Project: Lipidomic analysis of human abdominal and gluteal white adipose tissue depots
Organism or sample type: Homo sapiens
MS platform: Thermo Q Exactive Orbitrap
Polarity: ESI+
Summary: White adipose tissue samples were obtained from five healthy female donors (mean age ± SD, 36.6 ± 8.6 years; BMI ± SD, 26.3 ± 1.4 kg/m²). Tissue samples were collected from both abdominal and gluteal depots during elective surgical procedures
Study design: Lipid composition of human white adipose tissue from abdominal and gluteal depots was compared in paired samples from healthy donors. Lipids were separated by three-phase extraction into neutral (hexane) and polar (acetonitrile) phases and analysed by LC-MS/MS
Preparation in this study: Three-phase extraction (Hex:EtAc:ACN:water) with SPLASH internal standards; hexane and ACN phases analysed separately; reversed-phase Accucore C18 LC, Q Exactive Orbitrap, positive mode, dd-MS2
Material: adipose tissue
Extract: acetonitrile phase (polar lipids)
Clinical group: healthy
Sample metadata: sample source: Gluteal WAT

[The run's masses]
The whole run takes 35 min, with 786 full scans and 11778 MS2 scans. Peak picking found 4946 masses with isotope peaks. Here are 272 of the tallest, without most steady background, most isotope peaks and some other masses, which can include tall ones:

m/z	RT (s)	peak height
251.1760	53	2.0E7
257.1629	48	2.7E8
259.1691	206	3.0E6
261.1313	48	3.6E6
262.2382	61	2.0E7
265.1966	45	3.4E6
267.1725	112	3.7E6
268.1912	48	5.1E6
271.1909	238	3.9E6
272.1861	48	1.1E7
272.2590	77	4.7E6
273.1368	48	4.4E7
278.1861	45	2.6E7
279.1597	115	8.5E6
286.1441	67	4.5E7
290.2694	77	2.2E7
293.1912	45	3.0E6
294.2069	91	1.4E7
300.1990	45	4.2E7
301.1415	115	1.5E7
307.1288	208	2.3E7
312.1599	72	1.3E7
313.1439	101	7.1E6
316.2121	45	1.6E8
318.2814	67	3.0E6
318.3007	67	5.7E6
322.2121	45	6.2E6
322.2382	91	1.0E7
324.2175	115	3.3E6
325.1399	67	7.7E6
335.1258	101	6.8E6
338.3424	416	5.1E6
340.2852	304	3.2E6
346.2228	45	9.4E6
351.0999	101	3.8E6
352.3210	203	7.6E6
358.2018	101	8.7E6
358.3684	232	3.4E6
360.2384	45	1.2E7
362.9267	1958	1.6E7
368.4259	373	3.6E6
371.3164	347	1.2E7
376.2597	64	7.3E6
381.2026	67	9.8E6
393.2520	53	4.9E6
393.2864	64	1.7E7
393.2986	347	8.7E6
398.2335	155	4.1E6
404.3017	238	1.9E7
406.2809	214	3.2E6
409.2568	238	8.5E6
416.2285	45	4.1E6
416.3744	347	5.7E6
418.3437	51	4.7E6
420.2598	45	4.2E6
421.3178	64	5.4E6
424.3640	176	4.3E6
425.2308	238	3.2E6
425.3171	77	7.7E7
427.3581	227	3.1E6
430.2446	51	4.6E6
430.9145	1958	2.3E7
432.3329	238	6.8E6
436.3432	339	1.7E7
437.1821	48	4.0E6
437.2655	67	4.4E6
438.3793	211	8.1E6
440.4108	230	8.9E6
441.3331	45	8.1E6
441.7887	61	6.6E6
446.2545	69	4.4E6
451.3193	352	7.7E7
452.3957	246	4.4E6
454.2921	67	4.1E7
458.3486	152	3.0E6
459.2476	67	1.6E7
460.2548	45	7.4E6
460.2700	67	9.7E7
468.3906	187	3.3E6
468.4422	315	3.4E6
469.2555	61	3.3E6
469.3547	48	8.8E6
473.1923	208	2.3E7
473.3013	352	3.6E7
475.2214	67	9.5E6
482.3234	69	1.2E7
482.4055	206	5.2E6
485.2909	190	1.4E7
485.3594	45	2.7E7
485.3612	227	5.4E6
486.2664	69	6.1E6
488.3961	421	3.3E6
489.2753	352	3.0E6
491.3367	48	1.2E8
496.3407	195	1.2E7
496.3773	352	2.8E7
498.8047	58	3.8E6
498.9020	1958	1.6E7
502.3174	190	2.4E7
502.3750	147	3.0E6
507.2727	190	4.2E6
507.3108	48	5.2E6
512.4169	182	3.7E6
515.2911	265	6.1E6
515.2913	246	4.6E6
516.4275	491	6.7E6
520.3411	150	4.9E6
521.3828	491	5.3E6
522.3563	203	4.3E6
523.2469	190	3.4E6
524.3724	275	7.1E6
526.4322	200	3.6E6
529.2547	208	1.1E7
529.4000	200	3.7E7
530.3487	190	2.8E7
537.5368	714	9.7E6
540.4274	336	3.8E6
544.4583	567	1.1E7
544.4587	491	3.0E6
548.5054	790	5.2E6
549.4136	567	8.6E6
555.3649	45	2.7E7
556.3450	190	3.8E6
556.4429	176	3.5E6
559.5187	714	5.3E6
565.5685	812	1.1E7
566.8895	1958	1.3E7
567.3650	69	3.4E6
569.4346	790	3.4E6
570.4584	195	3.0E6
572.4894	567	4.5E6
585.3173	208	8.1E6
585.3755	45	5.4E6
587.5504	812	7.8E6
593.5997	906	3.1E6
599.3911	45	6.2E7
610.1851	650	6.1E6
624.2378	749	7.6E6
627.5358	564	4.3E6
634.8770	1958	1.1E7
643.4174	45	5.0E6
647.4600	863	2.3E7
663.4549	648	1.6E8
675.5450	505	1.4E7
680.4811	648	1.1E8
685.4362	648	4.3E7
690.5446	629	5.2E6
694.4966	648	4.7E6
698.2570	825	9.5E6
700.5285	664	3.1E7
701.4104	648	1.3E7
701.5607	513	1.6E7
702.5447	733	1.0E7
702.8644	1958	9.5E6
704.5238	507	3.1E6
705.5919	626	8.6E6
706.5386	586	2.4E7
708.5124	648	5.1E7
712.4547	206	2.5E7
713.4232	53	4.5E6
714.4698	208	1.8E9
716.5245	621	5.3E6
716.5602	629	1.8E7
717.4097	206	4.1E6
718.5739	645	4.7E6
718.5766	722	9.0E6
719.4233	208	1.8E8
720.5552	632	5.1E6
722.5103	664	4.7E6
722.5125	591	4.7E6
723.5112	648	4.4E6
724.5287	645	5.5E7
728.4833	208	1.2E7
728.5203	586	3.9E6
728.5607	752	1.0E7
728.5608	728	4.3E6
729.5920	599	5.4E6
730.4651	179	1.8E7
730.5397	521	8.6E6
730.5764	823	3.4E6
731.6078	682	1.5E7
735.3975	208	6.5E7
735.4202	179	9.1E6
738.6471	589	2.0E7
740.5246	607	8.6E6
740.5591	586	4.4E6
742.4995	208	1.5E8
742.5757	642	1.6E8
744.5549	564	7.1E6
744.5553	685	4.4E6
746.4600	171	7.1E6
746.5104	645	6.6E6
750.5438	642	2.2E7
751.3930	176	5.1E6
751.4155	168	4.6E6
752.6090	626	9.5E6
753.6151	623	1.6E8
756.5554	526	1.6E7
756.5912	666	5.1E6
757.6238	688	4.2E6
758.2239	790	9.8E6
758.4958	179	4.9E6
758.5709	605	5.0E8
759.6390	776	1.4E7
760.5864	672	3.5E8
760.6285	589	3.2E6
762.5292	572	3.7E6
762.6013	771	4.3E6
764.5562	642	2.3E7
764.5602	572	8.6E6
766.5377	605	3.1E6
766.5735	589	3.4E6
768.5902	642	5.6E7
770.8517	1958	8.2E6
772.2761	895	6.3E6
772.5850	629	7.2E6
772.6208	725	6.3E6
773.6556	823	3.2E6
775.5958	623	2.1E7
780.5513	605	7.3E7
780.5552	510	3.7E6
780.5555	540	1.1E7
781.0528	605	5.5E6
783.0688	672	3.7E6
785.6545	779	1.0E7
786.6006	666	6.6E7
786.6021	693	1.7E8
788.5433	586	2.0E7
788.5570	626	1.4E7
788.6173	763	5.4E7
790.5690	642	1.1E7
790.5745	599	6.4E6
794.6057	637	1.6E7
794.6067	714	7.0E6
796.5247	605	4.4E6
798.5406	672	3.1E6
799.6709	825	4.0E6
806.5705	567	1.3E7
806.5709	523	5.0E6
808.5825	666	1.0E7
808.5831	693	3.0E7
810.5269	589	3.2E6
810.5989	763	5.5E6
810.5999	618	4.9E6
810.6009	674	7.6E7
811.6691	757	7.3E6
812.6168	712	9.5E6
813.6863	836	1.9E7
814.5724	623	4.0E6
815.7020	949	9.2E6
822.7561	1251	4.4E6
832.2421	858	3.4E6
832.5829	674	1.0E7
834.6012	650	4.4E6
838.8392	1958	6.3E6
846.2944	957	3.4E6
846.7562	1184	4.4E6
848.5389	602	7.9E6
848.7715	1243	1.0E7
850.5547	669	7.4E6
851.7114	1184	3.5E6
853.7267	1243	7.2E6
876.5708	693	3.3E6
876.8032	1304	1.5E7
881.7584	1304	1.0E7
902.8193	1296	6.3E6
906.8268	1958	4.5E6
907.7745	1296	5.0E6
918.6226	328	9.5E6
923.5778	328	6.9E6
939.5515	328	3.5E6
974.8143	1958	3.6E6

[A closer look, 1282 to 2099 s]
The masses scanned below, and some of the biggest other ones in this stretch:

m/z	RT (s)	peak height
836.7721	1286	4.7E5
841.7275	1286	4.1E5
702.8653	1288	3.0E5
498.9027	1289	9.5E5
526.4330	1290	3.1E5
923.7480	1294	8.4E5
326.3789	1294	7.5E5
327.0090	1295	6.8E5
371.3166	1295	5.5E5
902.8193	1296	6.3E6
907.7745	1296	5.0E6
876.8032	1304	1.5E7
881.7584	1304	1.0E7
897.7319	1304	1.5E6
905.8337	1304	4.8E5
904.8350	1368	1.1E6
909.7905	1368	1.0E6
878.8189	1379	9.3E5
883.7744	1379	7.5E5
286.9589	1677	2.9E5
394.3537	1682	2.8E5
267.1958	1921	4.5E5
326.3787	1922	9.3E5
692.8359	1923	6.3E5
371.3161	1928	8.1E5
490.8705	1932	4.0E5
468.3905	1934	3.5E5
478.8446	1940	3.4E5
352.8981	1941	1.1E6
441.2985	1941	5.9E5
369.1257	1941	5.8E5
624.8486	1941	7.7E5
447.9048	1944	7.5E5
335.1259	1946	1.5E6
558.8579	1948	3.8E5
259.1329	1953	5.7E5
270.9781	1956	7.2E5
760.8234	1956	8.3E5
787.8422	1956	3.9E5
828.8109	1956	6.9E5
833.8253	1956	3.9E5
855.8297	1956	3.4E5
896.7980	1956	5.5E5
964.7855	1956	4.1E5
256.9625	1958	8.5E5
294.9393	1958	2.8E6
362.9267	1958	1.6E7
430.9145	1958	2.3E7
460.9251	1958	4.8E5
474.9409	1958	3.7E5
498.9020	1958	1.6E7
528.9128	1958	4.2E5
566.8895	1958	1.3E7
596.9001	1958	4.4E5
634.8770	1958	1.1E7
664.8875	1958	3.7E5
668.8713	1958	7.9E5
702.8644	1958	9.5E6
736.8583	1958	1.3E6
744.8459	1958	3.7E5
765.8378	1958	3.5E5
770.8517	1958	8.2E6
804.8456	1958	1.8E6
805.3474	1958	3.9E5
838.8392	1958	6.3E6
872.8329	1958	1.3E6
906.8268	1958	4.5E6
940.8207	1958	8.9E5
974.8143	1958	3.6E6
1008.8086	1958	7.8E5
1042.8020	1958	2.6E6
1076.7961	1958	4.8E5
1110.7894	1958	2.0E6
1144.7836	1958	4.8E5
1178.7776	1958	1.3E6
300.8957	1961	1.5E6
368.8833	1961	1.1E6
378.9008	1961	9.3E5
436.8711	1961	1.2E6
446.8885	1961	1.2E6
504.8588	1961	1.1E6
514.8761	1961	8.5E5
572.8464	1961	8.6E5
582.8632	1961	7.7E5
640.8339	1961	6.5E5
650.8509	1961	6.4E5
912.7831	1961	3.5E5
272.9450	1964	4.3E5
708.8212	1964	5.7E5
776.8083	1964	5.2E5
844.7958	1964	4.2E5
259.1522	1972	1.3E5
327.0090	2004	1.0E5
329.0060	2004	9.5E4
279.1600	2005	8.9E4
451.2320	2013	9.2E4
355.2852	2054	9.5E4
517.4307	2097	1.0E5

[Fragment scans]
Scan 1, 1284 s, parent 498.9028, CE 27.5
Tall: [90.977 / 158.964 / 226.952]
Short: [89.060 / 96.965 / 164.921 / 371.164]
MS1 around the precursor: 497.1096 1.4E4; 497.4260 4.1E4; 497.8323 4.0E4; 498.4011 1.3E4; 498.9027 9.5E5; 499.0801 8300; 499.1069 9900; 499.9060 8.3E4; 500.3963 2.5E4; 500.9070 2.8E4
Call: Reads as salt cluster ion. Estimated probability 0.96.

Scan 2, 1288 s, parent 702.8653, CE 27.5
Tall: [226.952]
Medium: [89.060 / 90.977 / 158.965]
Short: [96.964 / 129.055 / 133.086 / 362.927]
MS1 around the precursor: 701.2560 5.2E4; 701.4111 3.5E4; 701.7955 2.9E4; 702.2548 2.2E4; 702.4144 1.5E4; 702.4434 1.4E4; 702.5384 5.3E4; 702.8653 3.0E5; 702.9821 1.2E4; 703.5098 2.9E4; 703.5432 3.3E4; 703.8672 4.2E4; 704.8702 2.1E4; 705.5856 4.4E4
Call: Small ions: 133.086 C6H13O3+, 89.060 C4H9O2+.

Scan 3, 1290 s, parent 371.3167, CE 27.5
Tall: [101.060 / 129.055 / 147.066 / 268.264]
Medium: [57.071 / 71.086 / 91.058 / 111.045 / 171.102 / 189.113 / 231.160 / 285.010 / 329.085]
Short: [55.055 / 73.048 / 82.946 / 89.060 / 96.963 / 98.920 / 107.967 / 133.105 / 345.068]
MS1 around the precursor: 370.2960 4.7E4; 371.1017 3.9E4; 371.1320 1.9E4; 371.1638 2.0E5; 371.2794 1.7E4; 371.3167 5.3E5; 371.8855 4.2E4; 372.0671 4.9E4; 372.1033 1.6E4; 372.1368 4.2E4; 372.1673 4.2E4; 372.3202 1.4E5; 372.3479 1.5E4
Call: [M+H]+ of C22H42O4; best candidate, uncertain: Di(2-ethylhexyl) adipate, CCCCC(CC)COC(=O)CCCCC(=O)OCC(CC)CCCC. Estimated probability 0.67. Class: Fatty Acyls.
Fragment ions:
231.160 C12H23O4+
189.113 C9H17O4+
171.102 C9H15O3+
147.066 C6H11O4+
129.055 C6H9O3+
111.045 C6H7O2+
101.060 C5H9O2+
71.086 C5H11+
57.071 C4H9+
55.055 C4H7+
Chance of each structure for C22H42O4 [M+H]+:
Di(2-ethylhexyl) adipate, CCCCC(CC)COC(=O)CCCCC(=O)OCC(CC)CCCC: 0.67
Dioctyl adipate, CCCCCCCCOC(=O)CCCCC(=O)OCCCCCCCC: 0.08
none of these: 0.25

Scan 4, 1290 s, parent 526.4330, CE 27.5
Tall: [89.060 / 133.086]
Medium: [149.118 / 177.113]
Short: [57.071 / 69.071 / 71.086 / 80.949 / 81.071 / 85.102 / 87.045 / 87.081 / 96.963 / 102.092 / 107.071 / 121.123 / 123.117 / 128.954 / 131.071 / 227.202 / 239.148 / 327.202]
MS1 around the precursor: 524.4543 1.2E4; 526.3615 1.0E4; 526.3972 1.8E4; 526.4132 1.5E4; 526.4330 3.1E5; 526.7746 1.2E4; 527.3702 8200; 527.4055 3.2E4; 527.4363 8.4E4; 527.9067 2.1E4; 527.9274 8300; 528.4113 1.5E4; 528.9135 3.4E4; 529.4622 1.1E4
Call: C27H60NO8+; most likely C27H56O8 as [M+NH4]+. No structure assigned. Estimated probability 0.88. Class: Organooxygen compounds.
Fragment ions:
327.202 C14H31O8+
149.118 C7H17O3+
123.117 C9H15+
107.071 C4H11O3+
87.081 C5H11O+
85.102 C6H13+
71.086 C5H11+
69.071 C5H9+
57.071 C4H9+
Chance of each structure for C27H56O8 [M+NH4]+:
CCCCCCCCCCCCCOCCOCCOCCOCCOCCOCCOCCO: 0.23
CC(C)CCCCCCCCCCOCCOCCOCCOCCOCCOCCOCCO: 0.07
CCCCCCCCCCCC(C)OCCOCCOCCOCCOCCOCCOCCO (in silico): 0.04
none of these: 0.66

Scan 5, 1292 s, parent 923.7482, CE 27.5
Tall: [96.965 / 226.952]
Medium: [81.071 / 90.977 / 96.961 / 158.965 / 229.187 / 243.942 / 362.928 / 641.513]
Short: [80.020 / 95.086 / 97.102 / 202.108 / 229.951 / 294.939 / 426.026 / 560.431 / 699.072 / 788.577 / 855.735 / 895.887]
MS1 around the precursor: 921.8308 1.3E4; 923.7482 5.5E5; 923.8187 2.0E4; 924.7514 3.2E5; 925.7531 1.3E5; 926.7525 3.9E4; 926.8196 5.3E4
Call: Composition C57H104KO6+; not identified further. Another ion of the same compound would help confirm this. Much of the strong signal is not assigned to this ion.

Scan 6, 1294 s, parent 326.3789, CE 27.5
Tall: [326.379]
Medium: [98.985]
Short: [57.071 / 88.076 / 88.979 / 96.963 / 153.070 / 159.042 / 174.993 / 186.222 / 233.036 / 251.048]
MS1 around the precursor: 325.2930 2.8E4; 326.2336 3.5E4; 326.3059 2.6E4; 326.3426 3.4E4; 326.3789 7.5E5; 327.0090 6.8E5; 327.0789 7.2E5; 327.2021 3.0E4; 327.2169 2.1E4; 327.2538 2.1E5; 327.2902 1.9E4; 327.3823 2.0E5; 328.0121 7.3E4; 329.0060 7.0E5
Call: Ion formula probably C22H48N+.

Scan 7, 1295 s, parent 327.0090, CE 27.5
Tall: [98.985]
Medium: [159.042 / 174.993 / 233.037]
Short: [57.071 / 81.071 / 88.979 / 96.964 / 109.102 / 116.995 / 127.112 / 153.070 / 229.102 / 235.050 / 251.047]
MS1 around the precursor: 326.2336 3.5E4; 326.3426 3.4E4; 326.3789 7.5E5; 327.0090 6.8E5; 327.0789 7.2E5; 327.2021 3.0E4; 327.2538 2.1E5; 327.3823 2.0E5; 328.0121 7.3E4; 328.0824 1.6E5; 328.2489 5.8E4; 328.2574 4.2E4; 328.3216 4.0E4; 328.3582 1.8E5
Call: Ion formula probably C9H19Cl3O4P+. The spectrum may be mixed.

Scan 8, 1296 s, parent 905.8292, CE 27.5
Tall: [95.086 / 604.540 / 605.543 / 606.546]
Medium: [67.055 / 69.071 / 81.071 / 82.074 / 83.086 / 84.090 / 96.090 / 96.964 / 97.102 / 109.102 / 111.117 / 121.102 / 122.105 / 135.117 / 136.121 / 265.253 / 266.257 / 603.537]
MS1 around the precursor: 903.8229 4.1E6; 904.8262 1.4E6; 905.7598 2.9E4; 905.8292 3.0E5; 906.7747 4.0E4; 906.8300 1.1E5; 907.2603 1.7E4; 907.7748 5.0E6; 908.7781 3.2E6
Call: Composition C56H109N2O6+; not identified further. Another ion of the same compound would help confirm this. Estimated probability 0.98.
Fragment ions:
606.546 C38H72NO4+
603.537 C39H71O4+
265.253 C18H33O+
135.117 C10H15+
121.102 C9H13+
111.117 C8H15+
109.102 C8H13+
97.102 C7H13+
95.086 C7H11+
83.086 C6H11+
81.071 C6H9+
69.071 C5H9+
67.055 C5H7+

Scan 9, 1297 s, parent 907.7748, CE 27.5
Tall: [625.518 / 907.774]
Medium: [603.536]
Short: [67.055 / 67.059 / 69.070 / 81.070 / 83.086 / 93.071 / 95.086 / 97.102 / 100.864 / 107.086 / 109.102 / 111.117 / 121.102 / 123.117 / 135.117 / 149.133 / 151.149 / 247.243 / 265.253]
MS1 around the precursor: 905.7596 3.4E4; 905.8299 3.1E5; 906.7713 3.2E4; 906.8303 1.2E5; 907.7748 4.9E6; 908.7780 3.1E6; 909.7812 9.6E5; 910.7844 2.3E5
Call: Appears at about the same time as scan 5, and together they fit one molecule, C57H104O6, as [M+K]+ there and [M+Na]+ here. Tentative: TG 54:3 (C57H104O6, [M+Na]+). Belongs to triacylglycerol.
Fragment ions:
907.774 C57H104NaO6+ (precursor)
625.518 C39H70NaO4+
603.536 C39H71O4+
265.253 C18H33O+
247.243 C18H31+
151.149 C11H19+
149.133 C11H17+
135.117 C10H15+
123.117 C9H15+
121.102 C9H13+
111.117 C8H15+
109.102 C8H13+
107.086 C8H11+
97.102 C7H13+
95.086 C7H11+
93.071 C7H9+
83.086 C6H11+
81.070 C6H9+
69.070 C5H9+

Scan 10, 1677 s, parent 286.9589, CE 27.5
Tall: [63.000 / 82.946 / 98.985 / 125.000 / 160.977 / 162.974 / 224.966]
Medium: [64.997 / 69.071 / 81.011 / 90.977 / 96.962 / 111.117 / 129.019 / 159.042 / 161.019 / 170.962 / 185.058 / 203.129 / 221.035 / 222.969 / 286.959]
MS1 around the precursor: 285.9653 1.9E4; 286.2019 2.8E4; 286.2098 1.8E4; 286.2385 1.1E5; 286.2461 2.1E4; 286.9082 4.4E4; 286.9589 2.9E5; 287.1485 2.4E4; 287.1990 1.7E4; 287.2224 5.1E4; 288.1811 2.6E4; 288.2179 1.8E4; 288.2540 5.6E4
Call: Composition C6H13Cl3O4P+; not identified further. What was isolated is the M+2 isotope of that ion.

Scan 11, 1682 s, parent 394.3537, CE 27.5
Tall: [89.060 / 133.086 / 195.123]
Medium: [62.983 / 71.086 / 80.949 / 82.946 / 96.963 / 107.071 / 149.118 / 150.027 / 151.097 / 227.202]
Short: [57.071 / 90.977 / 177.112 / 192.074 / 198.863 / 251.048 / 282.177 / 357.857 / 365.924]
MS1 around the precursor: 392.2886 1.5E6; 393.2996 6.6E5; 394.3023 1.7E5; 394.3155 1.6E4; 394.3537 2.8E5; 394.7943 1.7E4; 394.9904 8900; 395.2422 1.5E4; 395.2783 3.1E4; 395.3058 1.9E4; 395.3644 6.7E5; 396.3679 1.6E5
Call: C21H48NO5+; most likely C21H44O5 as [M+NH4]+. No structure assigned. Estimated probability 0.90. Class: Organooxygen compounds.
Fragment ions:
195.123 C8H19O5+
151.097 C6H15O4+
149.118 C7H17O3+
107.071 C4H11O3+
71.086 C5H11+
57.071 C4H9+

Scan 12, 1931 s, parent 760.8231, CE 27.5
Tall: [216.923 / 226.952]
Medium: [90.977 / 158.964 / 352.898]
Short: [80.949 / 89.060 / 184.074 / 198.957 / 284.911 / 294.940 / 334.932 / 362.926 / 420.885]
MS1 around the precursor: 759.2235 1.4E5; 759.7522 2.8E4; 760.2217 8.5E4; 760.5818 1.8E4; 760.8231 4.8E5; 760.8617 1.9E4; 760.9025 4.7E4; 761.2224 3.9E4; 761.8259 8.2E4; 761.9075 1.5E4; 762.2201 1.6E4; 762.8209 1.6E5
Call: Reads as salt cluster ion (C10H10O20ClNa12+). Estimated probability 0.74.

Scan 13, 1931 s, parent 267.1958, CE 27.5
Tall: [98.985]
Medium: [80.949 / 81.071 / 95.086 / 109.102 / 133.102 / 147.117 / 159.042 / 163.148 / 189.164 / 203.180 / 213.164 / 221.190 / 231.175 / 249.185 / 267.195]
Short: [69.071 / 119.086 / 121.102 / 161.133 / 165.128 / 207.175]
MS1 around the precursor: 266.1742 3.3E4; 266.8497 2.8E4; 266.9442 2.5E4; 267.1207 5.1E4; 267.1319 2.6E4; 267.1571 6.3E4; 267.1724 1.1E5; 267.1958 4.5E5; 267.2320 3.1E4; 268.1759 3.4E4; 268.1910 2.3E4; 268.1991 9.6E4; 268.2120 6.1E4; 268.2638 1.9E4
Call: Composition C16H27O3+; not identified further. Estimated probability 0.96.
Fragment ions:
267.195 C16H27O3+ (precursor)
249.185 C16H25O2+ loss of H2O
231.175 C16H23O+ loss of 2 H2O
221.190 C15H25O+ loss of CH2O2
213.164 C16H21+ loss of 3 H2O
207.175 C14H23O+ loss of C2H4O2
203.180 C15H23+ loss of CH2O2 + H2O
189.164 C14H21+ loss of C2H6O3
165.128 C11H17O+
163.148 C12H19+
161.133 C12H17+
147.117 C11H15+
133.102 C10H13+
121.102 C9H13+
119.086 C9H11+
109.102 C8H13+
95.086 C7H11+
81.071 C6H9+
69.071 C5H9+

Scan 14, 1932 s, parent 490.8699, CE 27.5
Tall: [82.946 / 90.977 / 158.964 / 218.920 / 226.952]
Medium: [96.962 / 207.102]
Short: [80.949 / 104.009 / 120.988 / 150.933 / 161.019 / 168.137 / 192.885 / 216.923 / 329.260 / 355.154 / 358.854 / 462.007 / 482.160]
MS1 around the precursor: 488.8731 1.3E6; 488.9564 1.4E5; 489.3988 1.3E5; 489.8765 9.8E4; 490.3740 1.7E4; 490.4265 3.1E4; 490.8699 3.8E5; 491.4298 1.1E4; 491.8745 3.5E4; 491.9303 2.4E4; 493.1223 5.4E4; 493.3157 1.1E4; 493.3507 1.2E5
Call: Reads as inorganic or metal-containing ion. Estimated probability 0.80.

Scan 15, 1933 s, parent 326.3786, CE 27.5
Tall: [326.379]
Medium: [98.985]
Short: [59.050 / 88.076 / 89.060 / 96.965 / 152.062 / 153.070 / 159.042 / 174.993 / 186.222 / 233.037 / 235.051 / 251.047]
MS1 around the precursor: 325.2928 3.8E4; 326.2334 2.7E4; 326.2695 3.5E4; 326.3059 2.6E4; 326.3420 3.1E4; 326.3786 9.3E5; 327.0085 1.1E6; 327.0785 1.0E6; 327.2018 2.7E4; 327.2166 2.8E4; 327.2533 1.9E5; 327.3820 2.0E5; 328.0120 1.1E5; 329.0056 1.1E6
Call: Ion formula probably C22H48N+.

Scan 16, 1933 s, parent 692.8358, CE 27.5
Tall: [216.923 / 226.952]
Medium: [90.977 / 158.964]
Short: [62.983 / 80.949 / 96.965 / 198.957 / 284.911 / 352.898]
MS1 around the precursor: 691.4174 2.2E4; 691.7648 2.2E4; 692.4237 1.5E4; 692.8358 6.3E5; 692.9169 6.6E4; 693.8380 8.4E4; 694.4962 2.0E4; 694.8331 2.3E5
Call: Reads as inorganic or metal-containing ion. Estimated probability 0.80.

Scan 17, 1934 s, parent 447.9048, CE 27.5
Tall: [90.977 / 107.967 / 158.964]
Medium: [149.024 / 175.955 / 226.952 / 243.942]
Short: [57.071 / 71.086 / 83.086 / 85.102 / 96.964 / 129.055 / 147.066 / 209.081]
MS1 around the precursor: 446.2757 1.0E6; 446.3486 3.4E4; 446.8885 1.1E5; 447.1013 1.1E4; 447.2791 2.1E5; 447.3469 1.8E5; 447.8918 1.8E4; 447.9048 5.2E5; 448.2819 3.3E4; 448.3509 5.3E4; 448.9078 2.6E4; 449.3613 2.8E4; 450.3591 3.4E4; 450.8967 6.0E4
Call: Reads as inorganic or metal-containing ion. Estimated probability 0.80.

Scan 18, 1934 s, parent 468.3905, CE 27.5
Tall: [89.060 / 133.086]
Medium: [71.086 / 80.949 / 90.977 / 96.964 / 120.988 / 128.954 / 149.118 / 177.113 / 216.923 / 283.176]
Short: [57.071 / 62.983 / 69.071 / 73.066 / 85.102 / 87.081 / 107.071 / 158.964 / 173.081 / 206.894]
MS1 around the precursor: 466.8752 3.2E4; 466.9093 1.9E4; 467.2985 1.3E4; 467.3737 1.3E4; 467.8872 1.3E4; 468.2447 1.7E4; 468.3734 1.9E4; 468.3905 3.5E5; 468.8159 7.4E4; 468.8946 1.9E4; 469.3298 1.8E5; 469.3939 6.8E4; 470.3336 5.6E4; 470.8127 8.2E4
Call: C24H54NO7+; most likely C24H50O7 as [M+NH4]+. No structure assigned. Estimated probability 0.78. Class: Organooxygen compounds.
Fragment ions:
283.176 C12H27O7+
173.081 C8H13O4+
149.118 C7H17O3+
107.071 C4H11O3+
87.081 C5H11O+
85.102 C6H13+
73.066 C4H9O+
71.086 C5H11+
69.071 C5H9+
57.071 C4H9+
Chance of each structure for C24H50O7 [M+NH4]+:
Hexaethylene glycol monododecyl ether, CCCCCCCCCCCCOCCOCCOCCOCCOCCOCCO: 0.36
none of these: 0.64

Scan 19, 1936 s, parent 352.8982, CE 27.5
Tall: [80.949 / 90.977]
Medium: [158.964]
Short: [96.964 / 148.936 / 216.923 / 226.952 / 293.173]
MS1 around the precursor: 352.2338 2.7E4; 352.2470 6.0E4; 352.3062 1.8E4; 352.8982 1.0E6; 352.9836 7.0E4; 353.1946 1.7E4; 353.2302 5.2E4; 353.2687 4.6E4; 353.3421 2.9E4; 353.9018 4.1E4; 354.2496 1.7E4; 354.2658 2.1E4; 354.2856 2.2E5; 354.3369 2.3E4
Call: Reads as inorganic or metal-containing ion. Estimated probability 0.80.

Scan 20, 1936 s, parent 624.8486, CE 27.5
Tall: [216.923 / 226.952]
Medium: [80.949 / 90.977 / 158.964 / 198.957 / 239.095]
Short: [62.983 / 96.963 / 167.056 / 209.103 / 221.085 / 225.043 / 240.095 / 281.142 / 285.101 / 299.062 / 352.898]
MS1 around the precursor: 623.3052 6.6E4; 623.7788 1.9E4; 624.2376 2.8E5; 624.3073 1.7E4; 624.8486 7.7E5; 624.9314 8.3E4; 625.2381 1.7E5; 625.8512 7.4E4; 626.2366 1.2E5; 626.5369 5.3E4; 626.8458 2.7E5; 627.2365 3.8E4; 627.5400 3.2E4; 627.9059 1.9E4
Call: Reads as inorganic or metal-containing ion. Estimated probability 0.80.

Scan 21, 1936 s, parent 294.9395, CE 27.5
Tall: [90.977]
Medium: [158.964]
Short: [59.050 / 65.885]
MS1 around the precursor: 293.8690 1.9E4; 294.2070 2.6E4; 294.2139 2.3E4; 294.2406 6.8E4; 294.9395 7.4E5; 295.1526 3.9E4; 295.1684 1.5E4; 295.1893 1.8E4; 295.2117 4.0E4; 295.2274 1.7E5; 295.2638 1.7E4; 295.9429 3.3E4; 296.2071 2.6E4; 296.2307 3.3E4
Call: Reads as salt cluster ion. Estimated probability 0.80.

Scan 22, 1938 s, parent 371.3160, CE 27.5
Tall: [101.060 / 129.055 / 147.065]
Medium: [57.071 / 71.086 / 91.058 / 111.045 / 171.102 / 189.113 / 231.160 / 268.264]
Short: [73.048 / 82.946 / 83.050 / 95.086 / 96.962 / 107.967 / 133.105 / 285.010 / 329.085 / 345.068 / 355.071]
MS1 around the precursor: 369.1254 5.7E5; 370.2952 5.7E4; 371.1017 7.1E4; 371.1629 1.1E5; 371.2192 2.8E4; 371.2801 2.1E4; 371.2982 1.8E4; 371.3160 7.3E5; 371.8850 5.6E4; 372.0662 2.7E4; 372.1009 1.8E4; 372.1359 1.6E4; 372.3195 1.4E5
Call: [M+H]+ of C22H42O4; best candidate, uncertain: Di(2-ethylhexyl) adipate, CCCCC(CC)COC(=O)CCCCC(=O)OCC(CC)CCCC. Estimated probability 0.68. Class: Fatty Acyls.
Fragment ions:
231.160 C12H23O4+
189.113 C9H17O4+
171.102 C9H15O3+
147.065 C6H11O4+
129.055 C6H9O3+
111.045 C6H7O2+
101.060 C5H9O2+
71.086 C5H11+
57.071 C4H9+
Chance of each structure for C22H42O4 [M+H]+:
Di(2-ethylhexyl) adipate, CCCCC(CC)COC(=O)CCCCC(=O)OCC(CC)CCCC: 0.68
Dioctyl adipate, CCCCCCCCOC(=O)CCCCC(=O)OCCCCCCCC: 0.08
none of these: 0.24

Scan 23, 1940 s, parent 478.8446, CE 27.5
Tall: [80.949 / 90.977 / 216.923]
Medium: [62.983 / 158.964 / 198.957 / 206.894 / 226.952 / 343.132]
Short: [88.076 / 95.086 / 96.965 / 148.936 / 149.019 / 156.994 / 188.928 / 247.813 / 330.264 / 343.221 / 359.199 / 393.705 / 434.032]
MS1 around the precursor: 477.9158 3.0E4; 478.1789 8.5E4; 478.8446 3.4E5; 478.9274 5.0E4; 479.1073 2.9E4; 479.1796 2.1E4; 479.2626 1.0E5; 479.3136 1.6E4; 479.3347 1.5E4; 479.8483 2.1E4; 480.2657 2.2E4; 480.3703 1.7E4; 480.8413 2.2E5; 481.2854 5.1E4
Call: Reads as inorganic or metal-containing ion. Estimated probability 0.80.

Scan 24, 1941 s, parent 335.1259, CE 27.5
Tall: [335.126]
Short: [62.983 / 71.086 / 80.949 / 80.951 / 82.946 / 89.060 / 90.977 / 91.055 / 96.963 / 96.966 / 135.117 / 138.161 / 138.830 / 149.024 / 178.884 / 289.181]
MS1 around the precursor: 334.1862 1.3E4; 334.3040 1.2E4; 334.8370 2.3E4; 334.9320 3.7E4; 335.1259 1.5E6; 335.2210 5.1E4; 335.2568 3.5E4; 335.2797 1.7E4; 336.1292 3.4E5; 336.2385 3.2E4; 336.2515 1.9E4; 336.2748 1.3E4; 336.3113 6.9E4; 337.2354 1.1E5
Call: Composition C19H20NaO4+; not identified further. Another ion of the same compound would help confirm this.

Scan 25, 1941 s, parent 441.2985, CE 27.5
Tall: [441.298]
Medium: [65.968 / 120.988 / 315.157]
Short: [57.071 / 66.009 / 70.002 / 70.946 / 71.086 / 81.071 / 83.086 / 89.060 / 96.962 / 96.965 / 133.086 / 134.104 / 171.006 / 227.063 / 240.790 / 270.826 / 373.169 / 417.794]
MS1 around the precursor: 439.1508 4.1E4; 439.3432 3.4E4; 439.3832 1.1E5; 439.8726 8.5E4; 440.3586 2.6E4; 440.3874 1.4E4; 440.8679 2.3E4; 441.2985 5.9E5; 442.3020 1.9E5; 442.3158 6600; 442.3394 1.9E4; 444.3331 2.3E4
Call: Composition C26H42NaO4+; not identified further. This scan alone may not settle the call.

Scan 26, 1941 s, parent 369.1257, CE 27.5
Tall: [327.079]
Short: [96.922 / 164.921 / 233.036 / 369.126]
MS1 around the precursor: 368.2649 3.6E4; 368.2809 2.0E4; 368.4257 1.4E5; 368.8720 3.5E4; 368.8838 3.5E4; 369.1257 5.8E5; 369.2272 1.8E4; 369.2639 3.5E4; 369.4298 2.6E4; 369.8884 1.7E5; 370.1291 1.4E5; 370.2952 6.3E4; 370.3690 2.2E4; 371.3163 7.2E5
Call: [M+H]+ of C21H21O4P; best candidate, uncertain: 2-Isopropylphenyl diphenyl phosphate, CC(C)c1ccccc1OP(=O)(Oc1ccccc1)Oc1ccccc1. Estimated probability 0.56.
Fragment ions:
369.126 C21H22O4P+ (precursor)
327.079 C18H16O4P+ loss of C3H6
Chance of each structure for C21H21O4P [M+H]+:
2-Isopropylphenyl diphenyl phosphate, CC(C)c1ccccc1OP(=O)(Oc1ccccc1)Oc1ccccc1: 0.56
diphenyl (4-propan-2-ylphenyl) phosphate, CC(C)c1ccc(OP(=O)(Oc2ccccc2)Oc2ccccc2)cc1: 0.16
none of these: 0.28

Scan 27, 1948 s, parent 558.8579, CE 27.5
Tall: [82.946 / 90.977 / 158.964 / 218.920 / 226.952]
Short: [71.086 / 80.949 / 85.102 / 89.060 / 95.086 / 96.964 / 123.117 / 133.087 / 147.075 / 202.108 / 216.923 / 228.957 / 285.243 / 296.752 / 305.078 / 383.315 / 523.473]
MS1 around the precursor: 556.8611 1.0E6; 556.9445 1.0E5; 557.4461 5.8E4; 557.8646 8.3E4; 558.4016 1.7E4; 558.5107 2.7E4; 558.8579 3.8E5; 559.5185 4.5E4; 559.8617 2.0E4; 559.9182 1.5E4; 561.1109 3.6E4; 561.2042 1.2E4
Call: Reads as inorganic or metal-containing ion. Estimated probability 0.80.

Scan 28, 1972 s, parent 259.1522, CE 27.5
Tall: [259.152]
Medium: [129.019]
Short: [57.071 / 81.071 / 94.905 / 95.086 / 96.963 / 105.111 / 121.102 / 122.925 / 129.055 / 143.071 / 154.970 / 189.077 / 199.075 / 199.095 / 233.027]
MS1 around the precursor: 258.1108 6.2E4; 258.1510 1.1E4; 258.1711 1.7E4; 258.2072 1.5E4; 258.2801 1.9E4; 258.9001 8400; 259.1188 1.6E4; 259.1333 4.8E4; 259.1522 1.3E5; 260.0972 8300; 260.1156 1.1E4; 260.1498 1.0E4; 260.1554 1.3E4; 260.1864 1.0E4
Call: Small ions: 121.102 C9H13+, 95.086 C7H11+.

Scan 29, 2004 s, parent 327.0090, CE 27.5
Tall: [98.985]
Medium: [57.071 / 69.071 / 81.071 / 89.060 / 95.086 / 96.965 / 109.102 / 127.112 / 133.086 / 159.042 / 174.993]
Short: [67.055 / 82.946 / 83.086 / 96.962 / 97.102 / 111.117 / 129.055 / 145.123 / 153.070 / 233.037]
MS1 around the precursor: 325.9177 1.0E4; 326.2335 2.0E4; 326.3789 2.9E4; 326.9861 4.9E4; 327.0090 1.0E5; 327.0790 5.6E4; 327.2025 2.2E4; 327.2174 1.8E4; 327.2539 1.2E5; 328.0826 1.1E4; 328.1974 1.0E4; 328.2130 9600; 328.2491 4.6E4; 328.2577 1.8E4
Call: Ion formula probably C9H19Cl3O4P+. The spectrum may be mixed.

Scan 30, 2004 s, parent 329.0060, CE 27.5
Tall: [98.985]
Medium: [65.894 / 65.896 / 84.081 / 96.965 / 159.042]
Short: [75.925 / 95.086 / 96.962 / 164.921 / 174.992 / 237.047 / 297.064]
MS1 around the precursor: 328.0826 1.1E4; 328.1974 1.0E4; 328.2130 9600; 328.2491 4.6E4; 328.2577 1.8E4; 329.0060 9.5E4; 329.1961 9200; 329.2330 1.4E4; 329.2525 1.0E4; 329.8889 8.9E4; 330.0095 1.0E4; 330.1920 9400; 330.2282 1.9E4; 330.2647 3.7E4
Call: Small ions: 95.086 C7H11+, 84.081 C5H10N+.

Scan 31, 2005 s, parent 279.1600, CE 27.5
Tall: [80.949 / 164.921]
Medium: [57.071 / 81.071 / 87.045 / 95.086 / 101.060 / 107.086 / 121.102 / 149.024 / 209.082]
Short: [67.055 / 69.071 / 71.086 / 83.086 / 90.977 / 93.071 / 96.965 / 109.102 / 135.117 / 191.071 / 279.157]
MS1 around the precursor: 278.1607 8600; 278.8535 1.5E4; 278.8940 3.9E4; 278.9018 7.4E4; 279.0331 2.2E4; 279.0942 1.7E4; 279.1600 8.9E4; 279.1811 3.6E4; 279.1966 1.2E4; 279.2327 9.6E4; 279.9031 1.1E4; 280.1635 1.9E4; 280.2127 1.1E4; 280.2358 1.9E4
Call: Ion formula probably C16H23O4+. The spectrum may be mixed.

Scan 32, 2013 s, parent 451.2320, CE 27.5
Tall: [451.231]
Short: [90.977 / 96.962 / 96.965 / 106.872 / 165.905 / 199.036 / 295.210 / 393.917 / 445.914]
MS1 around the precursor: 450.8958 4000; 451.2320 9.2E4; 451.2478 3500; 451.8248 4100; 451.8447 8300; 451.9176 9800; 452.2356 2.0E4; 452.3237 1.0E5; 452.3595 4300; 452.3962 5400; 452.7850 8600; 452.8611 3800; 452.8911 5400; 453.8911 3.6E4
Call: Ion formula probably C22H36NaO8+. Another ion of the same compound would help confirm this.

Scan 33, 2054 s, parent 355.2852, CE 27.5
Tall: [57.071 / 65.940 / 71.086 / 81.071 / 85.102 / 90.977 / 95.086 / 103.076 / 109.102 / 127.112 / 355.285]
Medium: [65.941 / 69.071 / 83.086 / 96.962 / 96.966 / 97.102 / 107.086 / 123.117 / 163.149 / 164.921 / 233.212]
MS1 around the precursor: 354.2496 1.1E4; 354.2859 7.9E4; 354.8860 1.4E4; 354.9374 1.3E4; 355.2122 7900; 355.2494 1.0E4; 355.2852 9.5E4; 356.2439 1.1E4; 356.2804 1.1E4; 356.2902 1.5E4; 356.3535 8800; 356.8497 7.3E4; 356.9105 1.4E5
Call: Composition C21H39O4+; not identified further. May be an in-source fragment. Estimated probability 1.00.
Fragment ions:
355.285 C21H39O4+ (precursor)
233.212 C13H29O3+
163.149 C12H19+
127.112 C8H15O+
123.117 C9H15+
109.102 C8H13+
107.086 C8H11+
103.076 C5H11O2+
97.102 C7H13+
95.086 C7H11+
85.102 C6H13+
83.086 C6H11+
81.071 C6H9+
71.086 C5H11+
69.071 C5H9+
57.071 C4H9+

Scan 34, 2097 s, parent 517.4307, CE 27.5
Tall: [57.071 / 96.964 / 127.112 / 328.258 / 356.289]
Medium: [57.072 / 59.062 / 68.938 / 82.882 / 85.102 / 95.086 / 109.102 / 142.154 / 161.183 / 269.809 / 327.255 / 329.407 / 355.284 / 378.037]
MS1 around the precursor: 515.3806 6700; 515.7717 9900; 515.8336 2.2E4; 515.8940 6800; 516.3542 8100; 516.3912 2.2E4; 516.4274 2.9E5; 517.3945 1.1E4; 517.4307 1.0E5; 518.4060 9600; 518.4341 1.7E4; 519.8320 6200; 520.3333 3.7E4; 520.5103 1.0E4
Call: Composition C29H58NO6+; not identified further. What was isolated is the M+1 isotope of that ion.

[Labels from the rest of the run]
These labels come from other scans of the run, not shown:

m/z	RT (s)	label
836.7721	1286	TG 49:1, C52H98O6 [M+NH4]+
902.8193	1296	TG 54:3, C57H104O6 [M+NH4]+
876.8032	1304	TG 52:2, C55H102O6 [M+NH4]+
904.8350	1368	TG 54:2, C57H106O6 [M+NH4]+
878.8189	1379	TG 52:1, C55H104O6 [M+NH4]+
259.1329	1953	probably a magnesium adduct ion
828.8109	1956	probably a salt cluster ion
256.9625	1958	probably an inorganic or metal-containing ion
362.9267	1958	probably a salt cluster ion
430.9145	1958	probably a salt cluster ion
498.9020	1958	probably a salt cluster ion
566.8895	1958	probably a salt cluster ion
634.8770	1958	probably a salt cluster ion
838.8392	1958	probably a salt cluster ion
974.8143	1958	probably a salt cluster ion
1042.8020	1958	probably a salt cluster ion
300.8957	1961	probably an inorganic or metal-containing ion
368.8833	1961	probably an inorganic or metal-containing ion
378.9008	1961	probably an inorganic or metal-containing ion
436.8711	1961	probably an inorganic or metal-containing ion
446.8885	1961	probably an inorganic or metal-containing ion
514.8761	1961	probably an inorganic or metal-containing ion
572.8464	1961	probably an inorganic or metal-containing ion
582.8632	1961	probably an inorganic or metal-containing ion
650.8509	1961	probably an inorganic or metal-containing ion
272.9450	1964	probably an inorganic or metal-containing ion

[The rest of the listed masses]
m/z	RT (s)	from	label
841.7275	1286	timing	probably [M+Na]+ of the molecule that gives 836.7721 (TG 49:1)
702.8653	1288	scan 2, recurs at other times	unknown (perhaps background, or a peak's tail)
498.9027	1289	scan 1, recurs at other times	probably a salt cluster ion (perhaps background, or a peak's tail)
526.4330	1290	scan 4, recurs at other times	probably C27H56O8 [M+NH4]+ (perhaps background, or a peak's tail)
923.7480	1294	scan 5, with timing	probably [M+K]+ of the molecule that gives 902.8193 (TG 54:3)
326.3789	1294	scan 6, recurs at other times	tentatively C22H48N+ (perhaps background, or a peak's tail)
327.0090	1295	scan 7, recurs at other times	tentatively C9H19Cl3O4P+ (the spectrum may be mixed) (perhaps background, or a peak's tail)
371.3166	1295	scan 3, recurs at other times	tentatively Di(2-ethylhexyl) adipate, C22H42O4 [M+H]+, usually a lab contaminant (perhaps background, or a peak's tail)
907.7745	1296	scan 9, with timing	probably [M+Na]+ of the molecule that gives 902.8193 (TG 54:3)
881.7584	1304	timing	probably [M+Na]+ of the molecule that gives 876.8032 (TG 52:2)
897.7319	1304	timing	probably [M+K]+ of the molecule that gives 876.8032 (TG 52:2)
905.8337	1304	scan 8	probably C56H109N2O6+
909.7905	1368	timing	probably [M+Na]+ of the molecule that gives 904.8350 (TG 54:2)
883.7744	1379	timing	probably [M+Na]+ of the molecule that gives 878.8189 (TG 52:1)
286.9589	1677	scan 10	perhaps an isotope peak of C6H13Cl3O4P+
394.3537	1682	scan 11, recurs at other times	probably C21H44O5 [M+NH4]+ (perhaps background, or a peak's tail)
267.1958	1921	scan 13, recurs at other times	C16H27O3+ (perhaps background, or a peak's tail)
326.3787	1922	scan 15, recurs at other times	tentatively C22H48N+ (perhaps background, or a peak's tail)
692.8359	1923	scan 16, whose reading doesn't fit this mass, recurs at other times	unknown (perhaps background, or a peak's tail)
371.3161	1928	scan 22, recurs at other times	tentatively Di(2-ethylhexyl) adipate, C22H42O4 [M+H]+, usually a lab contaminant (perhaps background, or a peak's tail)
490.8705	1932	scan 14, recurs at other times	probably an inorganic or metal-containing ion (perhaps background, or a peak's tail)
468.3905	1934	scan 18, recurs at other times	probably C24H50O7 [M+NH4]+ (perhaps background, or a peak's tail)
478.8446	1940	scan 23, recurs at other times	probably an inorganic or metal-containing ion (perhaps background, or a peak's tail)
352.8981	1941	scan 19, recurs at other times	probably an inorganic or metal-containing ion (perhaps background, or a peak's tail)
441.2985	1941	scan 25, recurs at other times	probably C26H42NaO4+ (perhaps background, or a peak's tail)
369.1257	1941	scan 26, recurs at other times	tentatively 2-Isopropylphenyl diphenyl phosphate, C21H21O4P [M+H]+, usually a lab contaminant (perhaps background, or a peak's tail)
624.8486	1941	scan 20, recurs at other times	probably an inorganic or metal-containing ion (perhaps background, or a peak's tail)
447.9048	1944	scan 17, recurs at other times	probably an inorganic or metal-containing ion (perhaps background, or a peak's tail)
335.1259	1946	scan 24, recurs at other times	probably C19H20NaO4+ (perhaps background, or a peak's tail)
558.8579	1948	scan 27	probably an inorganic or metal-containing ion
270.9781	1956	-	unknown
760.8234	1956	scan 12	probably a salt cluster ion
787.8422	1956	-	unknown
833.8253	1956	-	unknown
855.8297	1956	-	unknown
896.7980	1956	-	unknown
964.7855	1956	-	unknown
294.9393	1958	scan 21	probably a salt cluster ion
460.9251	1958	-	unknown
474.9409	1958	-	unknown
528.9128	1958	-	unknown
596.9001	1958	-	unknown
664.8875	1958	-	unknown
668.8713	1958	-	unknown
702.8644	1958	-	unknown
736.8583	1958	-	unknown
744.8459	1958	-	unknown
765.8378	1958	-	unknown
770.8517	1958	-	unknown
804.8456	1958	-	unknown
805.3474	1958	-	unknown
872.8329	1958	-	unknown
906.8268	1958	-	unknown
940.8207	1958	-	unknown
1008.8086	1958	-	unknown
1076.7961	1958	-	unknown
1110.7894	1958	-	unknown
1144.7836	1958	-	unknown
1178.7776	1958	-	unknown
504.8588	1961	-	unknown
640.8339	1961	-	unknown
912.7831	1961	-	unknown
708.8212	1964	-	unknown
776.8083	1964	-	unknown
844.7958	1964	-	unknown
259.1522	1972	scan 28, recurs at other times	unknown (perhaps background, or a peak's tail)
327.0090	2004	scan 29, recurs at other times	tentatively C9H19Cl3O4P+ (the spectrum may be mixed) (perhaps background, or a peak's tail)
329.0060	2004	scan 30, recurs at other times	unknown (perhaps background, or a peak's tail)
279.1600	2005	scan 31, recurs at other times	tentatively C16H23O4+ (the spectrum may be mixed) (perhaps background, or a peak's tail)
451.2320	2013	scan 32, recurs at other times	tentatively C22H36NaO8+ (perhaps background, or a peak's tail)
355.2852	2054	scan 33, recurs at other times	C21H39O4+ (perhaps background, or a peak's tail)
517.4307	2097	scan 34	perhaps an isotope peak of C29H58NO6+

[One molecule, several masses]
- At 1286 s, 2 masses probably come from one molecule, TG 49:1 (C52H98O6): 836.7721 [M+NH4]+ and 841.7275 [M+Na]+.
- At 1296 s, 3 masses probably come from one molecule, TG 54:3 (C57H104O6): 902.8193 [M+NH4]+, 907.7745 [M+Na]+ and 923.7480 [M+K]+.
- At 1304 s, 3 masses probably come from one molecule, TG 52:2 (C55H102O6): 876.8032 [M+NH4]+, 881.7584 [M+Na]+ and 897.7319 [M+K]+.
- At 1368 s, 2 masses probably come from one molecule, TG 54:2 (C57H106O6): 904.8350 [M+NH4]+ and 909.7905 [M+Na]+.
- At 1379 s, 2 masses probably come from one molecule, TG 52:1 (C55H104O6): 878.8189 [M+NH4]+ and 883.7744 [M+Na]+.